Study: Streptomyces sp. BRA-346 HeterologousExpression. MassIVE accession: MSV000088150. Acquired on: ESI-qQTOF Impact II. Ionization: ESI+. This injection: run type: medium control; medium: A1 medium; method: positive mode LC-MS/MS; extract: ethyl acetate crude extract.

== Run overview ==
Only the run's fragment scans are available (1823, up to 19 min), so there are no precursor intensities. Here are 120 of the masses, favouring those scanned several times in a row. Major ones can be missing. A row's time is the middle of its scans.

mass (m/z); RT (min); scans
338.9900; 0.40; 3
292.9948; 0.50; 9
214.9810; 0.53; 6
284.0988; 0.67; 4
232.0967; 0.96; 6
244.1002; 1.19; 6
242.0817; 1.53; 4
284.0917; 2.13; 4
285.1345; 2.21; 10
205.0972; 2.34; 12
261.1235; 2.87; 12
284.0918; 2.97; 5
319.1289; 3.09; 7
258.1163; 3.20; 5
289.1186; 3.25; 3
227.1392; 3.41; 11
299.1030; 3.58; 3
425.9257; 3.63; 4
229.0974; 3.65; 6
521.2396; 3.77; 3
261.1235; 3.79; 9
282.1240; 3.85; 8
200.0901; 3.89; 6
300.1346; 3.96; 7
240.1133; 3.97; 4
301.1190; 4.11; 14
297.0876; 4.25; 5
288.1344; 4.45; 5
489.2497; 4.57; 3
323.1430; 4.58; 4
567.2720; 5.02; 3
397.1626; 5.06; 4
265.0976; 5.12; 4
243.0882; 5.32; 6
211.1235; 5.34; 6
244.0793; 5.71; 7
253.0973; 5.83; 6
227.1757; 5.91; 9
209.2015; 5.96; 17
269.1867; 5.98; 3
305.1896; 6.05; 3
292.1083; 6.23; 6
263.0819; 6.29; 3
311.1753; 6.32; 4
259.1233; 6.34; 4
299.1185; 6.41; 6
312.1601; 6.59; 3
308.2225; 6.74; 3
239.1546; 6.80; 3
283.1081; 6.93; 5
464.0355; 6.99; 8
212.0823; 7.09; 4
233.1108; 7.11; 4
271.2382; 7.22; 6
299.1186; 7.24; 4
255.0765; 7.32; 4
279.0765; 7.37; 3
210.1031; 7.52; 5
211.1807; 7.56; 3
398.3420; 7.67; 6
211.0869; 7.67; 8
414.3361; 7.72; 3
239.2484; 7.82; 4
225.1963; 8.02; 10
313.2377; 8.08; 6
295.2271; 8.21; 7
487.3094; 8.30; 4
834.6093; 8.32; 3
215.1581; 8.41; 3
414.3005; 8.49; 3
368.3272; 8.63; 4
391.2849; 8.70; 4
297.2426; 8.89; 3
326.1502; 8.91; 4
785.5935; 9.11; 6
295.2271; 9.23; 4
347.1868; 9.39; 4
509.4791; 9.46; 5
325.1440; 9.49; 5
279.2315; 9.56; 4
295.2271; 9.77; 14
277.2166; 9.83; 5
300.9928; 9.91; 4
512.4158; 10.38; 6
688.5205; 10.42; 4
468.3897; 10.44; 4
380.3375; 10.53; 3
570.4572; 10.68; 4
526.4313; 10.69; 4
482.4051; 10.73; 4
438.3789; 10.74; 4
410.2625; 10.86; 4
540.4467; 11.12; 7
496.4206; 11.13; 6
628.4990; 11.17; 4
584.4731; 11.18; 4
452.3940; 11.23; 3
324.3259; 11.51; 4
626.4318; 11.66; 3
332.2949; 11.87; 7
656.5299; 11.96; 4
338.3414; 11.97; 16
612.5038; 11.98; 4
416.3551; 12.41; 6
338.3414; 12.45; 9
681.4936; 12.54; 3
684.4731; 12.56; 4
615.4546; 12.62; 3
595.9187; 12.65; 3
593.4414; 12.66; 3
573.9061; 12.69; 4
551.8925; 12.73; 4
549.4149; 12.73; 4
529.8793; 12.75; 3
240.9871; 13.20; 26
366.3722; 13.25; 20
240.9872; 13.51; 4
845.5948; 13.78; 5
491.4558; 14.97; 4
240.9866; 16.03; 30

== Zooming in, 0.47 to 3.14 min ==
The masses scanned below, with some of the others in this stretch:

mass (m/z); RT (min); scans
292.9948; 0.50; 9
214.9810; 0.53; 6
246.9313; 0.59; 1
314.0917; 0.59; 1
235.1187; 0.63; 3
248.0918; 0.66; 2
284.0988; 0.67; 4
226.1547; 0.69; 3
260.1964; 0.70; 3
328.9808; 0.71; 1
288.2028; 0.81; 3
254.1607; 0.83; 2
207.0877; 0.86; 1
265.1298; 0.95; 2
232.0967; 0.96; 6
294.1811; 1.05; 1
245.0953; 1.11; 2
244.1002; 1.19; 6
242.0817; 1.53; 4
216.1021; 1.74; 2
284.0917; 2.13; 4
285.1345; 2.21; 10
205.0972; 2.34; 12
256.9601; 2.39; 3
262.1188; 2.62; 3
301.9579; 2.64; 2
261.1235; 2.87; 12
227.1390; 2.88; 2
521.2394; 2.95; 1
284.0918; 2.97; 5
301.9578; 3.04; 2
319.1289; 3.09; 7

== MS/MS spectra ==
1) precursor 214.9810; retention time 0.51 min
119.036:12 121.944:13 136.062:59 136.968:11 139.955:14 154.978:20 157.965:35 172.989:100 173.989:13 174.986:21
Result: Reads as inorganic or metal-containing ion. Confidence 0.80.

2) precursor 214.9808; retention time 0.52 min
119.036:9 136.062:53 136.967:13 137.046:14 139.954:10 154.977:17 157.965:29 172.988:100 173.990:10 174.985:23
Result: Reads as inorganic or metal-containing ion. Confidence 0.80.

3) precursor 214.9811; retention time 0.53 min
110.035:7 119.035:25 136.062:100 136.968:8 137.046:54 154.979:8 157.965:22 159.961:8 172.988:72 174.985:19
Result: Reads as inorganic or metal-containing ion. This scan alone may not settle the call. Confidence 0.78.

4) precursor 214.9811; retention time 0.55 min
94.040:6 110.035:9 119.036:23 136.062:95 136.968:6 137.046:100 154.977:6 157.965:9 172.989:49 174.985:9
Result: Reads as inorganic or metal-containing ion. This scan alone may not settle the call. Confidence 0.78.

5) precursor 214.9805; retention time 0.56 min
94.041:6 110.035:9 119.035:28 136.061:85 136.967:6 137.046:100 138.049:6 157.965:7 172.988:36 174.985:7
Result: Reads as inorganic or metal-containing ion. This scan alone may not settle the call. Confidence 0.77.

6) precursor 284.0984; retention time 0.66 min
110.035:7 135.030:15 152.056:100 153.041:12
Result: C10H14N5O5+; most likely C10H13N5O5 as [M+H]+. No structure assigned. Confidence 1.00.
Peak assignments: 153.041 C5H5N4O2+; 152.056 C4H10NO5+; 110.035 C4H4N3O+
Ranked candidates for C10H13N5O5 [M+H]+: Guanosine, Nc1nc2c(ncn2C2OC(CO)C(O)C2O)c(=O)[nH]1: 0.43; other: 0.57

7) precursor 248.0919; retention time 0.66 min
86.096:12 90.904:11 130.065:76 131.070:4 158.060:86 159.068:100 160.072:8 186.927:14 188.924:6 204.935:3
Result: Fragments with one fitting formula: 130.065 C9H8N+. Possible markers: 130.065 (indole methylene).

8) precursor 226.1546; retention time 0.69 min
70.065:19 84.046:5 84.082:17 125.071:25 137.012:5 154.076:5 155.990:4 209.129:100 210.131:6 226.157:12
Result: C11H20N3O2+; most likely C11H19N3O2 as [M+H]+. No structure assigned. Confidence 0.81.
Peak assignments: 226.157 C11H20N3O2+ (precursor); 209.129 C11H17N2O2+; 125.071 C6H9N2O+; 84.082 C5H10N+; 70.065 C4H8N+

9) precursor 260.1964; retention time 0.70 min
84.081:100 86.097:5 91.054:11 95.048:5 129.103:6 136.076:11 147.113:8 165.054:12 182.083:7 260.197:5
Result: Formula C12H25N3O3, ion [M+H]+. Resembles H-Lys-Leu-OH (CC(C)CC(NC(=O)C(N)CCCCN)C(=O)O) but not peak for peak; possibly an isomer. Ambiguous: Lysyl-Isoleucine (CCC(C)C(NC(=O)C(N)CCCCN)C(=O)O) fits too.
Peak assignments: 260.197 C12H26N3O3+ (precursor); 147.113 C6H15N2O2+; 129.103 C6H13N2O+; 86.097 C5H12N+; 84.081 C5H10N+

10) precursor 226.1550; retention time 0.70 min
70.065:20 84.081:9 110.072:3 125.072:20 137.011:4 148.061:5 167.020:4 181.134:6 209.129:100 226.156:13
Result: C11H20N3O2+; most likely C11H19N3O2 as [M+H]+. No structure assigned. Confidence 0.80. Likely class: Carboxylic acids and derivatives.
Peak assignments: 226.156 C11H20N3O2+ (precursor); 209.129 C11H17N2O2+; 181.134 C10H17N2O+; 125.072 C6H9N2O+; 84.081 C5H10N+; 70.065 C4H8N+

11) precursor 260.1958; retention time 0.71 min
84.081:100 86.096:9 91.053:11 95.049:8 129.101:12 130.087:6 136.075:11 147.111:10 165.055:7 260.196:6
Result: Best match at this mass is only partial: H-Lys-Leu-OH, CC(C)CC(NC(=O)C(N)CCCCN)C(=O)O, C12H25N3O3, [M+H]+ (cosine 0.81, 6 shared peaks). Fragments with one fitting formula: 84.081 C5H10N+. Possible markers: 84.081 (lysine or pipecolate immonium).

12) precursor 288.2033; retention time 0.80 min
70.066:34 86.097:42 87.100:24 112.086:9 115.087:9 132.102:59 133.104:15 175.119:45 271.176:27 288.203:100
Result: C12H26N5O3+; most likely C12H25N5O3 as [M+H]+. No structure assigned. Confidence 0.83.
Peak assignments: 288.203 C12H26N5O3+ (precursor); 175.119 C6H15N4O2+; 132.102 C6H14NO2+; 115.087 C5H11N2O+; 86.097 C5H12N+; 70.066 C4H8N+
Ranked candidates for C12H25N5O3 [M+H]+: LR dipeptide, CC(C)CC(N)C(=O)NC(CCCN=C(N)N)C(=O)O: 0.22; Arginylleucine, CC(C)CC(NC(=O)C(N)CCCNC(=N)N)C(=O)O: 0.18; isoleucylarginine, CCC(C)C(N)C(=O)NC(CCCN=C(N)N)C(=O)O: 0.08; CCC(C)C(NC(=O)C(N)CCCN=C(N)N)C(=O)O: 0.03; other: 0.49

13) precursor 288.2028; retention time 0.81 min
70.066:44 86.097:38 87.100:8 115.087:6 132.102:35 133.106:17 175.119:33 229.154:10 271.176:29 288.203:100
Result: C12H26N5O3+; most likely C12H25N5O3 as [M+H]+. No structure assigned. Confidence 0.88. Likely class: Carboxylic acids and derivatives.
Peak assignments: 288.203 C12H26N5O3+ (precursor); 175.119 C6H15N4O2+; 132.102 C6H14NO2+; 115.087 C5H11N2O+; 86.097 C5H12N+; 70.066 C4H8N+
Ranked candidates for C12H25N5O3 [M+H]+: Arginylleucine, CC(C)CC(NC(=O)C(N)CCCNC(=N)N)C(=O)O: 0.16; CCC(C)C(NC(=O)C(N)CCCN=C(N)N)C(=O)O: 0.06; LR dipeptide, CC(C)CC(N)C(=O)NC(CCCN=C(N)N)C(=O)O: 0.05; isoleucylarginine, CCC(C)C(N)C(=O)NC(CCCN=C(N)N)C(=O)O: 0.03; other: 0.70

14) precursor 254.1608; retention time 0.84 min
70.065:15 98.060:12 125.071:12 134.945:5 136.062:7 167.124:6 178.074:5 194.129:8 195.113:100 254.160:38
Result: [M+H]+ of C11H19N5O2; a weak lead is Verpacamide A, NC(N)=NCCCC1NC(=O)C2CCCN2C1=O or something close to it. Confidence 0.59.
Peak assignments: 254.160 C11H20N5O2+ (precursor); 195.113 C8H13N5O+•; 194.129 C10H16N3O+; 136.062 C5H6N5+; 125.071 C6H9N2O+; 98.060 C5H8NO+; 70.065 C4H8N+

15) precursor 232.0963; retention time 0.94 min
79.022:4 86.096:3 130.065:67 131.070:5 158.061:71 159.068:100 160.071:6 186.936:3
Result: C13H14NO3+; most likely C13H13NO3 as [M+H]+. No structure assigned. Confidence 0.86.
Peak assignments: 159.068 C10H9NO+•; 158.061 C10H8NO+; 130.065 C9H8N+

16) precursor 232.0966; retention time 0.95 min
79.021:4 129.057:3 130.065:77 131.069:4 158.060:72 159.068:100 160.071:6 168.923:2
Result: C13H14NO3+; most likely C13H13NO3 as [M+H]+. No structure assigned. Confidence 0.86.
Peak assignments: 159.068 C10H9NO+•; 158.060 C10H8NO+; 130.065 C9H8N+

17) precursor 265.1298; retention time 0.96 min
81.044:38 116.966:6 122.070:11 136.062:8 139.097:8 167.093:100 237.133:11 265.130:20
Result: C12H17N4O3+; most likely C12H16N4O3 as [M+H]+. No structure assigned. Confidence 0.73.
Peak assignments: 265.130 C12H17N4O3+ (precursor); 167.093 C7H11N4O+; 81.044 C4H5N2+

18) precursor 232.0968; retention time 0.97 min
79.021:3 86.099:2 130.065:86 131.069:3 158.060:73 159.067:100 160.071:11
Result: Best ion formula, uncertain: C13H14NO3+. The call may need more than this one scan. Confidence 0.84.
Peak assignments: 158.060 C10H8NO+; 130.065 C9H8N+

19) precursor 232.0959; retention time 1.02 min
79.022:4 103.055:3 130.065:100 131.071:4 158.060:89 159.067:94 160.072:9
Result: C13H14NO3+; most likely C13H13NO3 as [M+H]+. No structure assigned. Confidence 0.86.
Peak assignments: 158.060 C10H8NO+; 130.065 C9H8N+

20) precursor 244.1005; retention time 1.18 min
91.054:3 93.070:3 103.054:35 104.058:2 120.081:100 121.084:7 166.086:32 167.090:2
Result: Tentative formulas, best first: C11H18NO3S+, score 0.85. If right, neutral C11H17NO3S, [M+H]+. If C11H18NO3S+: assigned product ions: 166.086 C9H12NO2+, 120.081 C8H10N+, 103.054 C8H7+.

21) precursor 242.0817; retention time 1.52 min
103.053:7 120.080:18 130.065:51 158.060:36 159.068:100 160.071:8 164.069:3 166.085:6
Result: Best formula C14H11NO3 as [M+H]+; not identified further.
Peak assignments: 159.068 C10H9NO+•; 158.060 C10H8NO+; 130.065 C9H8N+

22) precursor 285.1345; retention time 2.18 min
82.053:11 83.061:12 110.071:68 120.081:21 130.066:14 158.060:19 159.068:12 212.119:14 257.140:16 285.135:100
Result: [M+H]+ of C15H16N4O2; a weak lead is CYCLO(-HIS-PHE), O=C1NC(Cc2cnc[nH]2)C(=O)NC1Cc1ccccc1 or something close to it. Confidence 0.57.
Peak assignments: 285.135 C15H17N4O2+ (precursor); 257.140 C14H17N4O+; 212.119 C13H14N3+; 158.060 C10H8NO+; 130.066 C9H8N+; 120.081 C8H10N+; 110.071 C5H8N3+; 83.061 C4H7N2+

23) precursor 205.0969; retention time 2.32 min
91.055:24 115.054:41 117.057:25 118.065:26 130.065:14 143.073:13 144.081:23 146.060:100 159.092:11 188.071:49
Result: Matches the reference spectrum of Tryptophan. Formula C11H12N2O2, ion [M+H]+, structure NC(Cc1c[nH]c2ccccc12)C(=O)O.
Peak assignments: 188.071 C11H10NO2+; 159.092 C10H11N2+ tryptophan immonium; 146.060 C9H8NO+; 144.081 C10H10N+; 143.073 C10H9N+•; 130.065 C9H8N+ indolylmethyl (quinolinium); 118.065 C8H8N+; 117.057 C8H7N+•; 115.054 C9H7+; 91.055 C7H7+

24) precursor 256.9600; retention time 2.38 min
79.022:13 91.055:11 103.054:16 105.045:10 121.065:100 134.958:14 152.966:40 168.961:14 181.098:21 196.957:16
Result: No annotation.

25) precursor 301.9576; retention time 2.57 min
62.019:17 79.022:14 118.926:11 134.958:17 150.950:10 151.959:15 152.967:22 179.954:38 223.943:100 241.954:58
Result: Reads as inorganic or metal-containing ion. Confidence 0.80.

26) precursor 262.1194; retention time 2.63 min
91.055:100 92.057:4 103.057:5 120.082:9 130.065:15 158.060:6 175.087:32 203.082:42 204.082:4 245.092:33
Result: C13H16N3O3+; most likely C13H15N3O3 as [M+H]+. No structure assigned. Confidence 0.85.
Peak assignments: 245.092 C13H13N2O3+; 203.082 C11H11N2O2+; 175.087 C10H11N2O+; 158.060 C10H8NO+; 130.065 C9H8N+; 120.082 C8H10N+; 91.055 C7H7+
Ranked candidates for C13H15N3O3 [M+H]+: 2-[(2S,5S)-5-benzyl-3,6-dioxopiperazin-2-yl]acetamide, NC(=O)CC1NC(=O)C(Cc2ccccc2)NC1=O (in silico): 0.21; other: 0.79

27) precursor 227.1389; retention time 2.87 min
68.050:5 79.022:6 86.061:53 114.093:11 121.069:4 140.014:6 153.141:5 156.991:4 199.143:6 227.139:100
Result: C11H19N2O3+; most likely C11H18N2O3 as [M+H]+. No structure assigned. This scan alone may not settle the call. Confidence 0.74.
Peak assignments: 227.139 C11H19N2O3+ (precursor); 86.061 C4H8NO+; 68.050 C4H6N+
Ranked candidates for C11H18N2O3 [M+H]+: cyclo(L-Leu-L-4-Hyp), CC(C)CC1NC(=O)C2CC(O)CN2C1=O: 0.39; CCC(C)C1NC(=O)C2CC(O)CN2C1=O: 0.10; CCCCC1NC(=O)C2CC(O)CN2C1=O (in silico): 0.03; other: 0.48

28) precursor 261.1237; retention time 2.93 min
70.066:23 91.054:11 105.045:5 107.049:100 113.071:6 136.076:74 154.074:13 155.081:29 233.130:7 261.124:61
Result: Level 2: cyclo(tyrosyl-prolyl) | C14H16N2O3 | [M+H]+ | O=C1C(Cc2ccc(O)cc2)N=C(O)C2CCCN12.
Peak assignments: 261.124 C14H17N2O3+ (precursor); 233.130 C13H17N2O2+; 155.081 C7H11N2O2+; 154.074 C7H10N2O2+•; 136.076 C8H10NO+ tyrosine immonium; 113.071 C5H9N2O+; 107.049 C7H7O+ hydroxybenzyl; 105.045 C6H5N2+; 91.054 C7H7+ benzyl/tropylium; 70.066 C4H8N+ pyrrolinium (proline/pyrrolidine immonium)

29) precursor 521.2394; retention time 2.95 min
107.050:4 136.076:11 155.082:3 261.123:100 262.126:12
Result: Appears at about the same time as scan 28, and the two masses fit one molecule, C14H16N2O3, as [M+H]+ there and [2M+H]+ here. The ion is then C28H33N4O6+.
Peak assignments: 261.123 C14H17N2O3+; 136.076 C8H10NO+

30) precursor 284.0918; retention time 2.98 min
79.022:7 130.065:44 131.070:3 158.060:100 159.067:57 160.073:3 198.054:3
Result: C16H14NO4+; most likely C16H13NO4 as [M+H]+. No structure assigned. Confidence 0.76.
Peak assignments: 158.060 C10H8NO+; 130.065 C9H8N+

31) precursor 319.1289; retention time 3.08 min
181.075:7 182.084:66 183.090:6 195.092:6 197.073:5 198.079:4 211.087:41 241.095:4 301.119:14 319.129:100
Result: C16H19N2O5+; most likely C16H18N2O5 as [M+H]+. No structure assigned. Confidence 0.97.
Peak assignments: 319.129 C16H19N2O5+ (precursor); 301.119 C16H17N2O4+; 211.087 C13H11N2O+; 195.092 C13H11N2+; 182.084 C12H10N2+•; 181.075 C9H11NO3+•
Ranked candidates for C16H18N2O5 [M+H]+: 1-(1H-benzo[f]benzimidazol-2-yl)pentane-1,2,3,4,5-pentol, OCC(O)C(O)C(O)C(O)c1nc2cc3ccccc3cc2[nH]1: 0.15; 1-(1H-perimidin-2-yl)pentane-1,2,3,4,5-pentol, OCC(O)C(O)C(O)C(O)C1=Nc2cccc3cccc(c23)N1: 0.13; 1-(9H-pyrido[3,4-b]indol-1-yl)pentane-1,2,3,4,5-pentol, OCC(O)C(O)C(O)C(O)c1nccc2c1[nH]c1ccccc12 (in silico): 0.12; OCc1cc2c([nH]c3ccccc32)c(C(O)C(O)C(O)CO)n1: 0.05; other: 0.55

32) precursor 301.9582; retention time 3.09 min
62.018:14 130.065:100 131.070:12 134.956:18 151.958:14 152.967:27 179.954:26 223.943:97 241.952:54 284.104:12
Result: Reads as inorganic or metal-containing ion. Confidence 0.80.

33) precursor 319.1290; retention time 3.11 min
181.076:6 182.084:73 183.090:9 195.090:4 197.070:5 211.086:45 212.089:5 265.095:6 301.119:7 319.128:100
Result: C16H19N2O5+; most likely C16H18N2O5 as [M+H]+. No structure assigned. Confidence 0.97.
Peak assignments: 319.128 C16H19N2O5+ (precursor); 301.119 C16H17N2O4+; 182.084 C12H10N2+•; 181.076 C12H9N2+
Ranked candidates for C16H18N2O5 [M+H]+: 1-(1H-benzo[f]benzimidazol-2-yl)pentane-1,2,3,4,5-pentol, OCC(O)C(O)C(O)C(O)c1nc2cc3ccccc3cc2[nH]1: 0.15; 1-(1H-perimidin-2-yl)pentane-1,2,3,4,5-pentol, OCC(O)C(O)C(O)C(O)C1=Nc2cccc3cccc(c23)N1: 0.13; 1-(9H-pyrido[3,4-b]indol-1-yl)pentane-1,2,3,4,5-pentol, OCC(O)C(O)C(O)C(O)c1nccc2c1[nH]c1ccccc12 (in silico): 0.12; OCc1cc2c([nH]c3ccccc32)c(C(O)C(O)C(O)CO)n1: 0.05; other: 0.55

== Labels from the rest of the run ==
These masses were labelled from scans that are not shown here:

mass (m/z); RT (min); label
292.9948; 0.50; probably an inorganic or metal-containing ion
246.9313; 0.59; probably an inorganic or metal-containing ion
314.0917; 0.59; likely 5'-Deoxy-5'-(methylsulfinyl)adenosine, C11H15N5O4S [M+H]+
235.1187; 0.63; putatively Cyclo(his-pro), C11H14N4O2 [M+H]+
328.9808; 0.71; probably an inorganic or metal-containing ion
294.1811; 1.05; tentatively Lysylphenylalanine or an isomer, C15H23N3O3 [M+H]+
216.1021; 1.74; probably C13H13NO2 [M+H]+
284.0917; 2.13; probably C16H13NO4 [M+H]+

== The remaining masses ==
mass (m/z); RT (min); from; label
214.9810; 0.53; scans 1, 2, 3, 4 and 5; probably an inorganic or metal-containing ion
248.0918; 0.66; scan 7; unknown
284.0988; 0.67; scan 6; probably C10H13N5O5 [M+H]+
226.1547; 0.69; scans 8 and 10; probably C11H19N3O2 [M+H]+
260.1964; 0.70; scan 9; tentatively H-Lys-Leu-OH or an isomer, C12H25N3O3 [M+H]+
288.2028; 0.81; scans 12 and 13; probably C12H25N5O3 [M+H]+
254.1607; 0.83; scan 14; tentatively Verpacamide A or an isomer, C11H19N5O2 [M+H]+
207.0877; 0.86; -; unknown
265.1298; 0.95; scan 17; probably C12H16N4O3 [M+H]+
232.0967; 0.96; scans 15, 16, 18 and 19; probably C13H13NO3 [M+H]+
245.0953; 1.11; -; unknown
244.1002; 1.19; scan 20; unknown
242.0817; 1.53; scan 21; probably C14H11NO3 [M+H]+
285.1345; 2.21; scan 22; tentatively CYCLO(-HIS-PHE) or an isomer, C15H16N4O2 [M+H]+
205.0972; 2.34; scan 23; putatively Tryptophan, C11H12N2O2 [M+H]+
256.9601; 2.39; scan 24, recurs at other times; unknown (perhaps background, or a peak's tail)
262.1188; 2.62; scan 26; probably C13H15N3O3 [M+H]+
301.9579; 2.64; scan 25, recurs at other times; probably an inorganic or metal-containing ion (perhaps background, or a peak's tail)
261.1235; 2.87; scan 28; putatively cyclo(tyrosyl-prolyl), C14H16N2O3 [M+H]+
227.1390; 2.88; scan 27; probably C11H18N2O3 [M+H]+
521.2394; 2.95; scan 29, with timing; probably [2M+H]+ of the molecule that gives 261.1235 (putatively cyclo(tyrosyl-prolyl))
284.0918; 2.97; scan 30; probably C16H13NO4 [M+H]+
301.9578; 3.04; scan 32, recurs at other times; probably an inorganic or metal-containing ion (perhaps background, or a peak's tail)
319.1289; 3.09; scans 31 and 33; probably C16H18N2O5 [M+H]+

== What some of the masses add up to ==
- At 2.87 min, 2 masses probably come from one molecule, putatively cyclo(tyrosyl-prolyl) (C14H16N2O3): 261.1235 [M+H]+ and 521.2394 [2M+H]+.